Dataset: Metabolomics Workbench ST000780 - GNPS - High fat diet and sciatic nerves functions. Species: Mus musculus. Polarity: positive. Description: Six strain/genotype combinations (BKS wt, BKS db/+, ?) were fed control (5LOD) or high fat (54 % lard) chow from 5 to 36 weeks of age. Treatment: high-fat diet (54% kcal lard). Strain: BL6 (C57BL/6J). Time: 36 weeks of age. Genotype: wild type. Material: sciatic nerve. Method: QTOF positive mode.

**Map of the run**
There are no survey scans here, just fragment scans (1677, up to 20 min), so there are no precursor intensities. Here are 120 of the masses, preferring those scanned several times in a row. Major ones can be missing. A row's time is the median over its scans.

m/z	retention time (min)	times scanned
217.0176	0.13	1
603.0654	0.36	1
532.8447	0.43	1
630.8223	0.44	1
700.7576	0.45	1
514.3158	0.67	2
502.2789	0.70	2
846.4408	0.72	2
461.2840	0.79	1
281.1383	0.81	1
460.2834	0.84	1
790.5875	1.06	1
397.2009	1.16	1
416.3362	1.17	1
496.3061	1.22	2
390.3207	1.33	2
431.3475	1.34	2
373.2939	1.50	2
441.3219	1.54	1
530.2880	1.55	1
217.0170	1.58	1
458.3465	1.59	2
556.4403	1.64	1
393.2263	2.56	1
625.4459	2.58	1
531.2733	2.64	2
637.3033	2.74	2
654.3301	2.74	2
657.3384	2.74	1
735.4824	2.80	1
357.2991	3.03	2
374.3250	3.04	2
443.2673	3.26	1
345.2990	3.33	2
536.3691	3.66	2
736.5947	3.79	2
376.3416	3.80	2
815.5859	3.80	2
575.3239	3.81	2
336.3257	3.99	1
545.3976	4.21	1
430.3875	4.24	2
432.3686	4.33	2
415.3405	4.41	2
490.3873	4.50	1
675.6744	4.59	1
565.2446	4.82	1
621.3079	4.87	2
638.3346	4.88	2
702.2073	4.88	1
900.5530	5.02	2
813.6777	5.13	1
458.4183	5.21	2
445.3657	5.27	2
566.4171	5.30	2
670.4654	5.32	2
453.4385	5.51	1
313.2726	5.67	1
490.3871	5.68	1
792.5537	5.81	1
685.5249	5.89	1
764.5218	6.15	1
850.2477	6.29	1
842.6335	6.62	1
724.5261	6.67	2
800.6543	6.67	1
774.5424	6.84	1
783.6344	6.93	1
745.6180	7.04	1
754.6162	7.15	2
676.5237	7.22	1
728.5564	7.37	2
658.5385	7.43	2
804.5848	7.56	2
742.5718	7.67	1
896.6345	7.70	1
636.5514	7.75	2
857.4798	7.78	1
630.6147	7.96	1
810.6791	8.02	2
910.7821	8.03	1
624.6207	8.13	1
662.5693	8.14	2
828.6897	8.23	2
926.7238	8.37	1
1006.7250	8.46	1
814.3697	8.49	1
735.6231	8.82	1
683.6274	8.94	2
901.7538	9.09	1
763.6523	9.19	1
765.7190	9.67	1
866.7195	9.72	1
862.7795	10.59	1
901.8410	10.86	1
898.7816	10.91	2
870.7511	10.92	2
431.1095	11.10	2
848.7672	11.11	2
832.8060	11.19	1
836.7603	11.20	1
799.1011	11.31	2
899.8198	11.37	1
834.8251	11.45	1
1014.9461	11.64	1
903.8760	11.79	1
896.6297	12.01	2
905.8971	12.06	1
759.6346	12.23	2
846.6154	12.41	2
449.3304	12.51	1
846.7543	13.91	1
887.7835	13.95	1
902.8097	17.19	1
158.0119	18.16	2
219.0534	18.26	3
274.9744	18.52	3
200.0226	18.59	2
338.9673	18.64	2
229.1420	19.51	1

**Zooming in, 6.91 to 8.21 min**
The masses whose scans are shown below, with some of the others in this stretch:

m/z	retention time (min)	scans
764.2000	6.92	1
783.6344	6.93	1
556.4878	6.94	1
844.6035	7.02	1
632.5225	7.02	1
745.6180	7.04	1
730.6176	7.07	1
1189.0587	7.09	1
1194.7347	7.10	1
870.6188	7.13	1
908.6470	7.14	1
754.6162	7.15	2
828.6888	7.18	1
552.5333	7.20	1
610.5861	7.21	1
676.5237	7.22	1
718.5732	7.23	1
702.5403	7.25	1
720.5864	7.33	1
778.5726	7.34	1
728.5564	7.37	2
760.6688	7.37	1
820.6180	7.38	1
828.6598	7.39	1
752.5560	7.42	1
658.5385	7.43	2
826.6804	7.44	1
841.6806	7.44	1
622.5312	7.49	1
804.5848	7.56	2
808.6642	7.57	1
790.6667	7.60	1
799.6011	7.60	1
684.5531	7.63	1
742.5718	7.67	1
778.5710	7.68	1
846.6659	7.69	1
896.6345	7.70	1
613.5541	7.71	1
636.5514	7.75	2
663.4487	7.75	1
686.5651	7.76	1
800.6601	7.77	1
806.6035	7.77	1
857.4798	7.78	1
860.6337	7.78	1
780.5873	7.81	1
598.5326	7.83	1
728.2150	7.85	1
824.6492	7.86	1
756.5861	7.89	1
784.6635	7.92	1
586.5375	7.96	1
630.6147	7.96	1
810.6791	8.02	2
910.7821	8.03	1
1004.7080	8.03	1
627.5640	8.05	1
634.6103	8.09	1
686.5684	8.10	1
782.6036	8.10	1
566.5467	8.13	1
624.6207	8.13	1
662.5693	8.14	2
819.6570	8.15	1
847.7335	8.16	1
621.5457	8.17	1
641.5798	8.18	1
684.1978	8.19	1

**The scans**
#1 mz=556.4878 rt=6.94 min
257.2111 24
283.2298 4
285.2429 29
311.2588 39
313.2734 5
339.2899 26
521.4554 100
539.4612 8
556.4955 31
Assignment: Likely formula C33H62O5 ([M+NH4]+, ion C33H66NO5+). Likely class: Glycerolipids.
Annotated peaks:
257.2111 C15H29O3+
285.2429 C17H33O3+
311.2588 C19H35O3+
313.2734 C19H37O3+
339.2899 C21H39O3+
521.4554 C33H61O4+ loss of H2O + NH3
556.4955 C33H66NO5+ (precursor)

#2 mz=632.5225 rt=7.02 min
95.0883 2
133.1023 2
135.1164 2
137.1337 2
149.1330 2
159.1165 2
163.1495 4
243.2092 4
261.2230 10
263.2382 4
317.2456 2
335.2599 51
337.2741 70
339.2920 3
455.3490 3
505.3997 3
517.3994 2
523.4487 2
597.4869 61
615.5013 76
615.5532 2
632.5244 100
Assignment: Level 3: DG 18:2_18:3 | C39H66O5 | [M+NH4]+.
Annotated peaks:
163.1495 C12H19+
261.2230 C18H29O+
263.2382 C18H31O+
335.2599 C21H35O3+
337.2741 C21H37O3+
339.2920 C21H39O3+
597.4869 C39H65O4+ loss of H2O + NH3
615.5013 C39H67O5+ loss of NH3
632.5244 C39H70NO5+ (precursor)

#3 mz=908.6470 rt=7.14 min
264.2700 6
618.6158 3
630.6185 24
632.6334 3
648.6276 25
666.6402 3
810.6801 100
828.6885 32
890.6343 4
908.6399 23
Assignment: Ion formula C48H94NO12S+; adduct and structure open. Likely class: Sphingolipids.
Annotated peaks:
264.2700 C18H34N+
630.6185 C42H80NO2+
648.6276 C42H82NO3+
810.6801 C48H92NO8+ loss of H2O4S
828.6885 C48H94NO9+ loss of SO3

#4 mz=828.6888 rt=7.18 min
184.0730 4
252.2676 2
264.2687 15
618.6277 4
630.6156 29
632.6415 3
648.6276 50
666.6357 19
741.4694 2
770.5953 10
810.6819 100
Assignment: Ion formula C48H94NO9+; adduct and structure open. Likely class: Sphingolipids.
Annotated peaks:
264.2687 C18H34N+
630.6156 C42H80NO2+
648.6276 C42H82NO3+
666.6357 C46H82O2+•
810.6819 C48H92NO8+ loss of H2O

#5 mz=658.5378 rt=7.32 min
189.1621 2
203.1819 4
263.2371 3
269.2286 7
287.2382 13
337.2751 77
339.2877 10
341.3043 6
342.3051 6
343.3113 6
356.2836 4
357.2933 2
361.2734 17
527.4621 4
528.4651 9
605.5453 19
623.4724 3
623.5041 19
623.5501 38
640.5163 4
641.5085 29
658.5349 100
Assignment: Lipid: DG 18:2_20:4 (C41H68O5, [M+NH4]+).
Annotated peaks:
263.2371 C18H31O+
269.2286 C20H29+
287.2382 C20H31O+
337.2751 C21H37O3+
339.2877 C21H39O3+
341.3043 C21H41O3+
361.2734 C23H37O3+
527.4621 C39H59+
528.4651 C31H62NO5+
623.5041 C41H67O4+ loss of H2O + NH3
658.5349 C41H72NO5+ (precursor)

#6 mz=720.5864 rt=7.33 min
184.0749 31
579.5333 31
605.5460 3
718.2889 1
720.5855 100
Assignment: [M+H]+ of PC O-32:0, C40H82NO7P (rule-based lipid annotation).
Annotated peaks:
579.5333 C37H71O4+
720.5855 C40H83NO7P+ (precursor)

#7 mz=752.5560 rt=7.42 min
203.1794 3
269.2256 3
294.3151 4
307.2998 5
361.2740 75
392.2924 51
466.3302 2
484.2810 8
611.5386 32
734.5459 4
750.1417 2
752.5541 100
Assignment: PE O-38:5, C43H78NO7P, [M+H]+ (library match). Only the total of carbons and double bonds is known. Belongs to ether phosphatidylethanolamine.
Annotated peaks:
203.1794 C15H23+
269.2256 C20H29+
294.3151 C20H40N+
307.2998 C21H39O+
361.2740 C23H37O3+
392.2924 C20H43NO4P+
466.3302 C23H49NO6P+
484.2810 C25H43NO6P+
734.5459 C43H77NO6P+ loss of H2O
752.5541 C43H79NO7P+ (precursor)

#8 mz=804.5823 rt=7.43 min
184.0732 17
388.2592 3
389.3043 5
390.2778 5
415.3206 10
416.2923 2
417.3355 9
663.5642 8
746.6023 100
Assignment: Ion formula probably C47H83NO7P+. This scan alone may not settle the call.
Annotated peaks:
184.0732 C5H15NO4P+
389.3043 C25H41O3+
415.3206 C27H43O3+
417.3355 C27H45O3+

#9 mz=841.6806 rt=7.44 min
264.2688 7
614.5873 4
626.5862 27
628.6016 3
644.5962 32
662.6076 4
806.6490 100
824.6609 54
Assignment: Tentatively the lipid PC O-40:4 (C48H90NO7P, [M+NH4]+).
Annotated peaks:
264.2688 C18H34N+
614.5873 C41H76NO2+
662.6076 C42H80NO4+
806.6490 C48H89NO6P+ loss of H2O + NH3
824.6609 C48H91NO7P+ loss of NH3

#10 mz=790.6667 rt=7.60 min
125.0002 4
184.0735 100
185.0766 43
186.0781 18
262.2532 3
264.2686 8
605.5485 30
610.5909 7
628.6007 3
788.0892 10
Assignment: [M+H]+ of PC O-37:0, C45H92NO7P (rule-based lipid annotation). Sum composition; the individual chains are not resolved.
Annotated peaks:
125.0002 C2H6O4P+
184.0735 C5H15NO4P+
264.2686 C18H34N+

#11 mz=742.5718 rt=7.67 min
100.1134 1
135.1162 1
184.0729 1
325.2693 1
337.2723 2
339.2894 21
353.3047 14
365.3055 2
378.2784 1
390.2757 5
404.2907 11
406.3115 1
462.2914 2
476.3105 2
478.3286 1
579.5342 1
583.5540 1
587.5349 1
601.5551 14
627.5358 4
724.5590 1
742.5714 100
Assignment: Ion formula C42H81NO7P+; adduct and structure open. Likely class: Glycerophospholipids.
Annotated peaks:
184.0729 C5H15NO4P+
337.2723 C21H37O3+
339.2894 C21H39O3+
353.3047 C22H41O3+
365.3055 C23H41O3+
390.2757 C20H41NO4P+
404.2907 C21H43NO4P+
579.5342 C37H71O4+
601.5551 C40H73O3+
627.5358 C41H71O4+
742.5714 C42H81NO7P+ (precursor)

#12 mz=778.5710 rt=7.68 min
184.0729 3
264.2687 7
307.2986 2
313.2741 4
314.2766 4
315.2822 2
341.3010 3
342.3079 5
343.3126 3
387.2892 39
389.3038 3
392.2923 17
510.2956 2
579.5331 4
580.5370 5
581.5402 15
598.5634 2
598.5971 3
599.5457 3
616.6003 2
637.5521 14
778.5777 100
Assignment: Ion formula C45H81NO7P+; adduct and structure open. Likely class: Glycerophospholipids.
Annotated peaks:
184.0729 C5H15NO4P+
264.2687 C18H34N+
307.2986 C21H39O+
313.2741 C19H37O3+
387.2892 C25H39O3+
389.3038 C25H41O3+
392.2923 C20H43NO4P+
510.2956 C27H45NO6P+
579.5331 C37H71O4+
598.5971 C41H76NO+
778.5777 C45H81NO7P+ (precursor)

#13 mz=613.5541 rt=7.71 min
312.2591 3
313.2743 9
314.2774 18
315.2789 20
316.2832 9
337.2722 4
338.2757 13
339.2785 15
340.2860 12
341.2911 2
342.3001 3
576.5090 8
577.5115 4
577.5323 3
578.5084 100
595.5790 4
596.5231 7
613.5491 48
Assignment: Ion formula probably C36H73N2O5+.

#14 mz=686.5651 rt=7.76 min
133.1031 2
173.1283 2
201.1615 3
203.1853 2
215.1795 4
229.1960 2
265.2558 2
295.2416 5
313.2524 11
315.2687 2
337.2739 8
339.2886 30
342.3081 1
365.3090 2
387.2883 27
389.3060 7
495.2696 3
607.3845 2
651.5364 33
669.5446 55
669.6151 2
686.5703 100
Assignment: Likely formula C43H72O5 ([M+NH4]+, ion C43H76NO5+). Likely class: Glycerolipids.
Annotated peaks:
215.1795 C16H23+
295.2416 C22H31+
313.2524 C22H33O+
315.2687 C22H35O+
337.2739 C21H37O3+
339.2886 C21H39O3+
387.2883 C25H39O3+
389.3060 C25H41O3+
651.5364 C43H71O4+ loss of H2O + NH3
669.5446 C43H73O5+ loss of NH3
686.5703 C43H76NO5+ (precursor)

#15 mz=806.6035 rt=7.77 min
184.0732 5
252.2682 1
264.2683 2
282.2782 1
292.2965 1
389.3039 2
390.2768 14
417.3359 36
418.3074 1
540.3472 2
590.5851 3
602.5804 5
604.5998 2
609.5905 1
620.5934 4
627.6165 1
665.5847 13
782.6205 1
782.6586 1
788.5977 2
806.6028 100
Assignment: Ion formula C47H85NO7P+; adduct and structure open. Likely class: Glycerophospholipids.
Annotated peaks:
184.0732 C5H15NO4P+
264.2683 C18H34N+
389.3039 C25H41O3+
390.2768 C20H41NO4P+
417.3359 C27H45O3+
540.3472 C29H51NO6P+
788.5977 C47H83NO6P+ loss of H2O
806.6028 C47H85NO7P+ (precursor)

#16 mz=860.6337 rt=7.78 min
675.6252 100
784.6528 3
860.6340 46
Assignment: Ion formula C47H91NO10P+; adduct and structure open. Likely class: Glycerophospholipids.

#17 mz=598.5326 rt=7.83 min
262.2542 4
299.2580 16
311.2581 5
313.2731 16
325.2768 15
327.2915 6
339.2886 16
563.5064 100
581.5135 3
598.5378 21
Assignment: Likely formula C36H68O5 ([M+NH4]+, ion C36H72NO5+). Likely class: Glycerolipids.
Annotated peaks:
262.2542 C18H32N+
299.2580 C18H35O3+
311.2581 C19H35O3+
313.2731 C19H37O3+
327.2915 C20H39O3+
339.2886 C21H39O3+
563.5064 C36H67O4+ loss of H2O + NH3
598.5378 C36H72NO5+ (precursor)

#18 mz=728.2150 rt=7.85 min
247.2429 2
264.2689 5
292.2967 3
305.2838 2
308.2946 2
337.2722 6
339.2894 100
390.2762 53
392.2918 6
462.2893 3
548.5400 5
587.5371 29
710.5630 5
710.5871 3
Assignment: Ranked ion formulas (unconfirmed): C33H39NNaO16+, score 0.09. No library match.

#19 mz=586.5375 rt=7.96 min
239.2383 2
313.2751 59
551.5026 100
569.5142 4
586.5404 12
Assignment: Fragments are those of a diacylglycerol. Mass fits DG 16:0_16:0, C35H68O5, as [M+NH4]+. Branching and the place of the chain on the backbone are not determined.
Annotated peaks:
313.2751 C19H37O3+
551.5026 C35H67O4+ loss of H2O + NH3
569.5142 C35H69O5+ loss of NH3
586.5404 C35H72NO5+ (precursor)

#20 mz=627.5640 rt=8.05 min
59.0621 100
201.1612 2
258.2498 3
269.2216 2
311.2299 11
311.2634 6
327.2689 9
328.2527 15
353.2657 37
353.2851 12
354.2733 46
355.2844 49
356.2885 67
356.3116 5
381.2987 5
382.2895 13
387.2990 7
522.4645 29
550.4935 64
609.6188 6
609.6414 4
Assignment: Ion formula probably C40H76NaO3+. Another ion of the same compound would help confirm this.

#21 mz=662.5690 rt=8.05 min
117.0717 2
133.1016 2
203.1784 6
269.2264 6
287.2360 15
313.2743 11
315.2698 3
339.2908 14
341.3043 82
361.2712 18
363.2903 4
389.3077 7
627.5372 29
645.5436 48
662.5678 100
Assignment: diacylglycerol; DG 38:4; C41H72O5; [M+NH4]+.
Annotated peaks:
269.2264 C20H29+
287.2360 C20H31O+
313.2743 C19H37O3+
339.2908 C21H39O3+
341.3043 C21H41O3+
363.2903 C23H39O3+
389.3077 C25H41O3+
627.5372 C41H71O4+ loss of H2O + NH3
645.5436 C41H73O5+ loss of NH3
662.5678 C41H76NO5+ (precursor)

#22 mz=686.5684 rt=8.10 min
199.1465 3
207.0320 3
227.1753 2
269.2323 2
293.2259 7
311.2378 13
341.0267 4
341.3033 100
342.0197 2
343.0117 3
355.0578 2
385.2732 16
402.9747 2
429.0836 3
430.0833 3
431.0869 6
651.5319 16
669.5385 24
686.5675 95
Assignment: Formula only (level 4): ion C43H76NO5+; adduct uncertain.
Annotated peaks:
293.2259 C22H29+
311.2378 C22H31O+
341.3033 C21H41O3+
385.2732 C25H37O3+
651.5319 C43H71O4+ loss of H2O + NH3
686.5675 C43H76NO5+ (precursor)

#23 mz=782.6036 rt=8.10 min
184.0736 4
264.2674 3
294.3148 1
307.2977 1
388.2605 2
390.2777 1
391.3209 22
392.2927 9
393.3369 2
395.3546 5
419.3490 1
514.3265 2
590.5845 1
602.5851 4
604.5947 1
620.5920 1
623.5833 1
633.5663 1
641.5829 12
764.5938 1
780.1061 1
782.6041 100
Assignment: Ion formula C45H85NO7P+; adduct and structure open. Likely class: Glycerophospholipids.
Annotated peaks:
184.0736 C5H15NO4P+
264.2674 C18H34N+
388.2605 C20H39NO4P+
391.3209 C25H43O3+
392.2927 C20H43NO4P+
393.3369 C25H45O3+
395.3546 C25H47O3+
764.5938 C45H83NO6P+ loss of H2O
782.6041 C45H85NO7P+ (precursor)

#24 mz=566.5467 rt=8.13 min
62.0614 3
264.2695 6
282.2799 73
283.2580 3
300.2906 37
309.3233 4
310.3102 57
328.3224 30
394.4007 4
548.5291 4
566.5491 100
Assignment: Likely formula C36H71NO3 ([M+H]+, ion C36H72NO3+). Likely class: Fatty Acyls.
Annotated peaks:
62.0614 C2H8NO+
264.2695 C18H34N+
282.2799 C18H36NO+
300.2906 C18H38NO2+
310.3102 C20H40NO+
328.3224 C20H42NO2+
566.5491 C36H72NO3+ (precursor)
Candidates for C36H71NO3 [M+H]+, with the chance of each:
N-hexadecanoyl-N-(2-hydroxyethyl)octadecanamide, CCCCCCCCCCCCCCCCCC(=O)N(CCO)C(=O)CCCCCCCCCCCCCCC (0.06)
CCCCCCCCCCCCCCCCCC(=O)NCCOC(=O)CCCCCCCCCCCCCCC (in silico) (0.03)
CCCCCCCCCCCCCCCCCC(=O)OCCNC(=O)CCCCCCCCCCCCCCC (in silico) (0.03)
something else (0.88)

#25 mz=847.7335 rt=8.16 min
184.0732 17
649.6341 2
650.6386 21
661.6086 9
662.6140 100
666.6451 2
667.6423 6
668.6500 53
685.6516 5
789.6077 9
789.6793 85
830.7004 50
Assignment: Ion formula probably C48H99N2O9+. Another ion of the same compound would help confirm this.
Annotated peaks:
661.6086 C38H81N2O6+
667.6423 C46H83O2+
668.6500 C46H84O2+•
789.6793 C46H93O9+ loss of C2H6N2

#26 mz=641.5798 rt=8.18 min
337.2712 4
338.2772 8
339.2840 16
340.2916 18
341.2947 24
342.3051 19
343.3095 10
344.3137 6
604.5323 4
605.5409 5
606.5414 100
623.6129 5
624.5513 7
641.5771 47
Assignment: Ion formula C41H78NaO3+; adduct and structure open. Another ion of the same compound would help confirm this.

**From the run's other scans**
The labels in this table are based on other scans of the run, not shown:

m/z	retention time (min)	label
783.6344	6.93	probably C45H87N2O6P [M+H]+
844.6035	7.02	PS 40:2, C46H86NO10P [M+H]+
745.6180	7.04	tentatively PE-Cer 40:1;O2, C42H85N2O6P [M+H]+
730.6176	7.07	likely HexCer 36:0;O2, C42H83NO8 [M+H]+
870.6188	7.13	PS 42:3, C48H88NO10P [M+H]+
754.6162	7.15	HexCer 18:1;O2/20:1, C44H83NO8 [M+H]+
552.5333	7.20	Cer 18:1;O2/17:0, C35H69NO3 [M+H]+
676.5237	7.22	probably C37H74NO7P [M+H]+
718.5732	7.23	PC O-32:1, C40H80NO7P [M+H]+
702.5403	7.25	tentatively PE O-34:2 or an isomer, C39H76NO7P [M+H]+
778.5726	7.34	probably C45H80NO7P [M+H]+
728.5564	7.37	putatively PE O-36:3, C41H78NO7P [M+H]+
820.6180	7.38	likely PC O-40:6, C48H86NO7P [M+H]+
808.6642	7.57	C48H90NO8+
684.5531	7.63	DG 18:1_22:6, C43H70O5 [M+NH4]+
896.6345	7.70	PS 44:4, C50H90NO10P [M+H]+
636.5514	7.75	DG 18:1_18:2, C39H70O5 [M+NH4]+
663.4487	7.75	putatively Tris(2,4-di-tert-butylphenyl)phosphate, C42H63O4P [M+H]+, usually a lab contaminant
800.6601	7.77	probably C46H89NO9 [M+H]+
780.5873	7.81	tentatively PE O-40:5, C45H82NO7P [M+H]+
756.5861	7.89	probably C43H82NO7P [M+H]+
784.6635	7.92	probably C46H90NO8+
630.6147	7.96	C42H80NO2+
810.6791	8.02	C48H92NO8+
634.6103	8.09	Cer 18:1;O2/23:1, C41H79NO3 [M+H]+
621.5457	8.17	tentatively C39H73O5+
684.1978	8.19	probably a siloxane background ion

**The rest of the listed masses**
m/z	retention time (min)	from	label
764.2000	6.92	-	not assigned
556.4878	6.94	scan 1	probably C33H62O5 [M+NH4]+
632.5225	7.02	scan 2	DG 18:2_18:3, C39H66O5 [M+NH4]+
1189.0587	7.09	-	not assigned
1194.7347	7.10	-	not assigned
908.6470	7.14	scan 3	C48H94NO12S+
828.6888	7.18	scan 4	C48H94NO9+
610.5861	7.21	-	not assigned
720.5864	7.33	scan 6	PC O-32:0, C40H82NO7P [M+H]+
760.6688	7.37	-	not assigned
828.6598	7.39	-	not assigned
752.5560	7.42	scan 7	putatively PE O-38:5, C43H78NO7P [M+H]+
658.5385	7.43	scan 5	DG 18:2_20:4, C41H68O5 [M+NH4]+
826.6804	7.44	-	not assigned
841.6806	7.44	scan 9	tentatively PC O-40:4, C48H90NO7P [M+NH4]+
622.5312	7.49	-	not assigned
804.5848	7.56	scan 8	tentatively C47H83NO7P+
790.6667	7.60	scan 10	PC O-37:0, C45H92NO7P [M+H]+
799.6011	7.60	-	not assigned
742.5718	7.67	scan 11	C42H81NO7P+
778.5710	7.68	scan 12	C45H81NO7P+
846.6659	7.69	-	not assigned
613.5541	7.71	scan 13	tentatively C36H73N2O5+
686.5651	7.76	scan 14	probably C43H72O5 [M+NH4]+
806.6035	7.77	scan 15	C47H85NO7P+
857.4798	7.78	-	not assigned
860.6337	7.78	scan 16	C47H91NO10P+
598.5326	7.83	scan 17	probably C36H68O5 [M+NH4]+
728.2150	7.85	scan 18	not assigned
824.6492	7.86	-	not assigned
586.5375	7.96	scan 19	DG 16:0_16:0, C35H68O5 [M+NH4]+
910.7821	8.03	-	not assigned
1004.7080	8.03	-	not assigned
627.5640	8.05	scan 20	tentatively C40H76NaO3+
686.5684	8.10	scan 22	C43H76NO5+
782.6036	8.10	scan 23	C45H85NO7P+
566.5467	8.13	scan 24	probably C36H71NO3 [M+H]+
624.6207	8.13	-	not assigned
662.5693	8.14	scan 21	DG 38:4, C41H72O5 [M+NH4]+
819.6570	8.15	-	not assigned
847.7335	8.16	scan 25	tentatively C48H99N2O9+
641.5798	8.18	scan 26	probably C41H78NaO3+